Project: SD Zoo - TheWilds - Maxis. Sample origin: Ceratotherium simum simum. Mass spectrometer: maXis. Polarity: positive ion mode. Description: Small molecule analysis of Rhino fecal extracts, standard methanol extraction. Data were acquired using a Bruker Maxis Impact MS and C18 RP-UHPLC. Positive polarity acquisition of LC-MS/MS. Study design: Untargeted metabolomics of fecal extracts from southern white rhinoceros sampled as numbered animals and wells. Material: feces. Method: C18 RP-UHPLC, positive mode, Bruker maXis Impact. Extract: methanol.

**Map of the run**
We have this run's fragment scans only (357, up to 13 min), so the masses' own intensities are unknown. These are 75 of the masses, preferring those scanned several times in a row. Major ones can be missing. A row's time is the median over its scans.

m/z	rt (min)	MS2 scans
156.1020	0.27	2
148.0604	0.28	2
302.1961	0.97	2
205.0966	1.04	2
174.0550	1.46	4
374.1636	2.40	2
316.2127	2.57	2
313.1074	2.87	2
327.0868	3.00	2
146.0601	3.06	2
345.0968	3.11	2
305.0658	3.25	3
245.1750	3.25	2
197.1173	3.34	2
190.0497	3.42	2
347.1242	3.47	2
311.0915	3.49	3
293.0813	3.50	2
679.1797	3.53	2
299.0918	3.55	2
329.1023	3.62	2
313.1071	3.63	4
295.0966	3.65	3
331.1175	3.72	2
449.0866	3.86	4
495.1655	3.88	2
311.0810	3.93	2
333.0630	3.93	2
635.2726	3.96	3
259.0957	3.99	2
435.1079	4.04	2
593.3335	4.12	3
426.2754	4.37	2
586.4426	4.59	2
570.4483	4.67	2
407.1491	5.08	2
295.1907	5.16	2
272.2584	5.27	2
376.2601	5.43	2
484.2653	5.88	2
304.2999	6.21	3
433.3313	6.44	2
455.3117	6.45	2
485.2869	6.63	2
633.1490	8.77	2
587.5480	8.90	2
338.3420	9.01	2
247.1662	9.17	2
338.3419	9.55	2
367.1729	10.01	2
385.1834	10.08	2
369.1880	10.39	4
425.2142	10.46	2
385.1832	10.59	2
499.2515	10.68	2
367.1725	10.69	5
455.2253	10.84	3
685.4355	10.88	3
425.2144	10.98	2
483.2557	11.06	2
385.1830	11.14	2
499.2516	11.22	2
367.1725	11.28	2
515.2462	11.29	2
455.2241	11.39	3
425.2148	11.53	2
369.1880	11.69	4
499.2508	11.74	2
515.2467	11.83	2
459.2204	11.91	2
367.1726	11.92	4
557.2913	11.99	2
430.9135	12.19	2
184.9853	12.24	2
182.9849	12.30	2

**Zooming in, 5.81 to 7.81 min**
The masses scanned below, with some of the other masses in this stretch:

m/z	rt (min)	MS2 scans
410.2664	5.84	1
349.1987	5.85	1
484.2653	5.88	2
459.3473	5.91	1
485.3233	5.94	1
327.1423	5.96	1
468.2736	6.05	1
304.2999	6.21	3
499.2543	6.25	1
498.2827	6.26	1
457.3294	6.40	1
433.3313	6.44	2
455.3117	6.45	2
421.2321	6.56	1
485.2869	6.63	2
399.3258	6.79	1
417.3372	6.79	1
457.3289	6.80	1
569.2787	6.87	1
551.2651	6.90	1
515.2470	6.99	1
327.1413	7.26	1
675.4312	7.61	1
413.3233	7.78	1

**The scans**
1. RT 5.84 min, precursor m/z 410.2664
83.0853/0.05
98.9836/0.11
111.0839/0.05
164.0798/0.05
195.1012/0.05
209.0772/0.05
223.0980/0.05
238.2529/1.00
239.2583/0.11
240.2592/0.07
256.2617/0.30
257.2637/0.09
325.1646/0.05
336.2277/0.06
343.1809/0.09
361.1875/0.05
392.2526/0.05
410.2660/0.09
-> Ion C19H41NO6P+, likely [M+H]+ of C19H40NO6P; structure open. A better scan would help confirm this.
Assigned peaks:
83.0853 = C6H11+
98.9836 = H4O4P+
195.1012 = C11H15O3+
238.2529 = C16H32N+ (loss of C3H9O6P)
410.2660 = C19H41NO6P+ precursor

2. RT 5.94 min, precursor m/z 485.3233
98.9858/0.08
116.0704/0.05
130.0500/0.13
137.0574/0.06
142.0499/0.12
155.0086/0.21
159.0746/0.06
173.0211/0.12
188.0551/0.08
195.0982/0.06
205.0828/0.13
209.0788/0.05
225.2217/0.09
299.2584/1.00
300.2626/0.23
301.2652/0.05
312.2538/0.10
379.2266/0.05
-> Ion C25H45N2O7+, likely [M+H]+ of C25H44N2O7; structure open. A better scan would help confirm this.
Assigned peaks:
116.0704 = C5H10NO2+
130.0500 = C5H8NO3+
142.0499 = C6H8NO3+
155.0086 = C5H3N2O4+
188.0551 = C7H10NO5+
195.0982 = C6H15N2O5+
205.0828 = C7H13N2O5+
225.2217 = C15H29O+
299.2584 = C18H35O3+ (loss of C7H10N2O4)
312.2538 = C18H34NO3+ (loss of C7H11NO4)

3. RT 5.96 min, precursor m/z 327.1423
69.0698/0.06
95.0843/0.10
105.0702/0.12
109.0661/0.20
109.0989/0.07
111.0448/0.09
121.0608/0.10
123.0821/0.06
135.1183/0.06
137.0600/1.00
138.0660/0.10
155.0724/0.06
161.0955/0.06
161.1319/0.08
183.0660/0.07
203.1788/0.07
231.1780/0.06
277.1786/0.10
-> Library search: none. No formula scored well. Low-mass fragments fit 161.1319 C12H17+, 111.0448 C6H7O2+, 105.0702 C8H9+, 69.0698 C5H9+.

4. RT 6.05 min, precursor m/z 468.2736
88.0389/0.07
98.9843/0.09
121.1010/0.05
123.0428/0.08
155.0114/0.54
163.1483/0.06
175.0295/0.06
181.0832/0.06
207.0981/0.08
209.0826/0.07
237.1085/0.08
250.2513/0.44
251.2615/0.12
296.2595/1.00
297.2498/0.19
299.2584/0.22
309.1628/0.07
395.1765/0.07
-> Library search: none. No formula scored well. Low-mass fragments fit 163.1483 C12H19+, 121.1010 C9H13+, 88.0389 C3H6NO2+.

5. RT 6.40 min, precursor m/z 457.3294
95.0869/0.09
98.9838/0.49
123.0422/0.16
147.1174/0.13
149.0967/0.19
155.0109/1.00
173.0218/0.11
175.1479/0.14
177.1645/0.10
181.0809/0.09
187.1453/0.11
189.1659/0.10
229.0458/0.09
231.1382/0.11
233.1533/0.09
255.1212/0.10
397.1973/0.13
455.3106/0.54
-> Tentative composition C29H45O4+. A better scan would help confirm this. Much of the strong signal is not assigned to this ion.

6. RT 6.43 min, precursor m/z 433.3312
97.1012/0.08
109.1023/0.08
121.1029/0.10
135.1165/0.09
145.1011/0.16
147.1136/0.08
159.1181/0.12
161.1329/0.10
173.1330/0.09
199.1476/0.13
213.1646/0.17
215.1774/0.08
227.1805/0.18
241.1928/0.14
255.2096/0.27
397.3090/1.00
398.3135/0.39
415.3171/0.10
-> Likely trihydroxycholestanoic acid, CC(CCCC(C)C1CCC2C3C(O)CC4CC(O)CCC4(C)C3CC(O)C12C)C(=O)O or a close isomer (C27H46O5, [M+H-H2O]+).
Assigned peaks:
97.1012 = C7H13+
135.1165 = C10H15+
145.1011 = C11H13+
161.1329 = C12H17+
173.1330 = C13H17+
199.1476 = C15H19+
213.1646 = C16H21+
227.1805 = C17H23+
255.2096 = C19H27+ (loss of C8H18O4)
397.3090 = C27H41O2+ (loss of 2 H2O)
Structure candidates, most likely first:
trihydroxycholestanoic acid, CC(CCCC(C)C1CCC2C3C(O)CC4CC(O)CCC4(C)C3CC(O)C12C)C(=O)O as [M+H-H2O]+, p=13%
3beta,7alpha-Dihydroxy-5-cholestenoate, CC(CCCC(C)C1CCC2C3C(O)C=C4CC(O)CCC4(C)C3CCC12C)C(=O)O as [M+H]+, p=4%
3beta,4beta-dihydroxycholest-5-en-26-oate, CC(CCCC(C)C1CCC2C3CC=C4C(O)C(O)CCC4(C)C3CCC12C)C(=O)O as [M+H]+, p=4%
none of these, p=79%

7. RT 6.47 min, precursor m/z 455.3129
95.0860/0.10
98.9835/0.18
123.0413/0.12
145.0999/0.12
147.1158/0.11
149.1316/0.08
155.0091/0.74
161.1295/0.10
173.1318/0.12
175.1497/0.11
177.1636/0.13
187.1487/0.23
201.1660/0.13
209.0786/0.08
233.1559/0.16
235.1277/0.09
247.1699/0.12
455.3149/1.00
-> Tentative composition C27H44NaO4+. A better scan would help confirm this.

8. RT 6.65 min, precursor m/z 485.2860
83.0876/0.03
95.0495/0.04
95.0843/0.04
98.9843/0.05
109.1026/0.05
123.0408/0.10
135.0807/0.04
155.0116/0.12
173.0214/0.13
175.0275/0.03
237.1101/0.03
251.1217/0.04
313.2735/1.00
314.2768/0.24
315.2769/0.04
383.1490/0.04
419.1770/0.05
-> Tentatively the lipid LPG 16:0 (C22H45O9P, [M+H]+). A better scan would help confirm this.
Assigned peaks:
98.9843 = H4O4P+
173.0214 = C3H10O6P+
313.2735 = C19H37O3+ (loss of C3H9O6P)

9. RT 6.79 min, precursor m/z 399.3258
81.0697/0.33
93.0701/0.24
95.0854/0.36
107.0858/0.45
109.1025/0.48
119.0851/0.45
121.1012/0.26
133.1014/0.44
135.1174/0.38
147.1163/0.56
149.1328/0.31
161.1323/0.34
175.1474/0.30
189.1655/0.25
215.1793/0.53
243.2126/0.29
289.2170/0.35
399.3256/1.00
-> Ion C27H43O2+, likely [M+H-2H2O]+ of C27H46O4; structure open.
Assigned peaks:
81.0697 = C6H9+
93.0701 = C7H9+
95.0854 = C7H11+
107.0858 = C8H11+
119.0851 = C9H11+
121.1012 = C9H13+
133.1014 = C10H13+
135.1174 = C10H15+
147.1163 = C11H15+
149.1328 = C11H17+
161.1323 = C12H17+
175.1474 = C13H19+
215.1793 = C16H23+ (loss of C11H20O2)
289.2170 = C19H29O2+ (loss of C8H14)
399.3256 = C27H43O2+ precursor
Structure candidates, most likely first:
3beta,7beta-Dihydroxy-5beta-cholestan-26-oic acid, CC(CCCC(C)C1CCC2C3C(O)CC4CC(O)CCC4(C)C3CCC12C)C(=O)O as [M+H-2H2O]+, p=21%
3-hydroxy-5-cholestenoic acid, CC(CCCC(C)C1CCC2C3CC=C4CC(O)CCC4(C)C3CCC12C)C(=O)O as [M+H-H2O]+, p=20%
none of these, p=59%

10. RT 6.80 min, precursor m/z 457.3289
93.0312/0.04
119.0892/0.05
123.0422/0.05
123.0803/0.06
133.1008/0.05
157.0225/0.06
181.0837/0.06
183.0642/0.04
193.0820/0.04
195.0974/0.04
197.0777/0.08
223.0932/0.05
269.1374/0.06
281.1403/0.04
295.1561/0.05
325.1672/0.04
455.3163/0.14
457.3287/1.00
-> Tentative composition C27H46NaO4+. A better scan would help confirm this.

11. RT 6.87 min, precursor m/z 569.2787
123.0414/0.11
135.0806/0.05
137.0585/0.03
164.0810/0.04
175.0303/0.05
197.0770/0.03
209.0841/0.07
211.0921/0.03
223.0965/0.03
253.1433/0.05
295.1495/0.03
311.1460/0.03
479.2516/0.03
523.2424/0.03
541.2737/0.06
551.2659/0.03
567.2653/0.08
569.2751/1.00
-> Tentative composition C33H37N4O5+. A better scan would help confirm this.

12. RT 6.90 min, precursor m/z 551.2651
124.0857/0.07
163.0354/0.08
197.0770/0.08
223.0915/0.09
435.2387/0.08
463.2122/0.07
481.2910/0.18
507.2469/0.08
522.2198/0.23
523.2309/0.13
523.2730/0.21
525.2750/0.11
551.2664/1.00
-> Tentative composition C33H35N4O4+. A better scan would help confirm this.

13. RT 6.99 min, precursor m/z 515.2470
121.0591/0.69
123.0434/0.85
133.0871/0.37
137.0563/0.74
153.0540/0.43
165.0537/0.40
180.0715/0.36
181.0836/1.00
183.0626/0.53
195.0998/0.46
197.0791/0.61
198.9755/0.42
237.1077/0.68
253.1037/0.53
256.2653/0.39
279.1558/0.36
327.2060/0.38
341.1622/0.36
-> Tentative composition C21H35N6O9+. This spectrum alone may not be enough to confirm it.
Assigned peaks:
153.0540 = C8H9O3+
181.0836 = C6H9N6O+
195.0998 = C7H11N6O+
197.0791 = C6H9N6O2+
237.1077 = C8H17N2O6+

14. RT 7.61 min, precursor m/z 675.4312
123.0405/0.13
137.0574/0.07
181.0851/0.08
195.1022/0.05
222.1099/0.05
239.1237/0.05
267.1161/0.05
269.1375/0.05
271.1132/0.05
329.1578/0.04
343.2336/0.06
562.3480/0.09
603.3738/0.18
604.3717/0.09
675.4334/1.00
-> Ion C34H60N4NaO8+, likely [M+Na]+ of C34H60N4O8; structure open. A better scan would help confirm this.
Assigned peaks:
137.0574 = C6H10NaO2+
195.1022 = C11H15O3+
222.1099 = C10H17NNaO3+
239.1237 = C8H19N2O6+
267.1161 = C21H15+
343.2336 = C16H31N4O4+
675.4334 = C34H60N4NaO8+ precursor
Structure candidates for C34H60N4O8 [M+Na]+, most likely first:
CC(C)CC1NC(=O)C(C(C)C)NC(=O)C(C(C)C)OC(=O)C(CC(C)C)N(C)C(=O)C(C(C)C)NC(=O)C(CC(C)C)OC1=O, p=5%
Sporidesmolide II, CCC(C)C1N=C(O)C(C(C)C)OC(=O)C(CC(C)C)N(C)C(=O)C(C(C)C)N=C(O)C(C(C)C)OC(=O)C(CC(C)C)N=C1O, p=4%
CC(C)CC1C(=O)OC(C(C)C)C(=O)NC(C(C)C)C(=O)N(C)C(CC(C)C)C(=O)OC(C(C)C)C(=O)NC(C(C)C)C(=O)N1C (in silico), p=3%
none of these, p=88%

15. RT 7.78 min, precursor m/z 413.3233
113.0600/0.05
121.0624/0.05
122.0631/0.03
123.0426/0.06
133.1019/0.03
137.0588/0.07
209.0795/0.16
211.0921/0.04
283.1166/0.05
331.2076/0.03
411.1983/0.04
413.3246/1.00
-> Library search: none. No formula scored well. Low-mass fragments fit 133.1019 C10H13+, 113.0600 C6H9O2+.

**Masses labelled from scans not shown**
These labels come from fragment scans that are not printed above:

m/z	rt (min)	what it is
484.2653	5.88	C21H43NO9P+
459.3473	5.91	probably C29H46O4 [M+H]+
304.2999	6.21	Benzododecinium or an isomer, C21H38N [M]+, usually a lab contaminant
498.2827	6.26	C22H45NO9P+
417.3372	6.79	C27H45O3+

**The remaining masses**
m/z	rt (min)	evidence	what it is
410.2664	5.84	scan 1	probably C19H40NO6P [M+H]+
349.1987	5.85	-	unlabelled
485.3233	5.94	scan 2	probably C25H44N2O7 [M+H]+
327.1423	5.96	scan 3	unlabelled
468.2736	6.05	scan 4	unlabelled
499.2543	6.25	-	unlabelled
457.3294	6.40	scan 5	tentatively C29H45O4+ (the spectrum may be mixed)
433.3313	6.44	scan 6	likely trihydroxycholestanoic acid or an isomer, C27H46O5 [M+H-H2O]+
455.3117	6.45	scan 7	tentatively C27H44NaO4+
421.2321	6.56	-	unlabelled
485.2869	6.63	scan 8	tentatively LPG 16:0, C22H45O9P [M+H]+
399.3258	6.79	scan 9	probably C27H46O4 [M+H-2H2O]+
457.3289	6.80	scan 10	tentatively C27H46NaO4+
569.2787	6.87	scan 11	tentatively C33H37N4O5+
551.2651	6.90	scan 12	tentatively C33H35N4O4+
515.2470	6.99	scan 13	tentatively C21H35N6O9+
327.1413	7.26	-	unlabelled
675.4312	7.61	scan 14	probably C34H60N4O8 [M+Na]+
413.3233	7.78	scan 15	unlabelled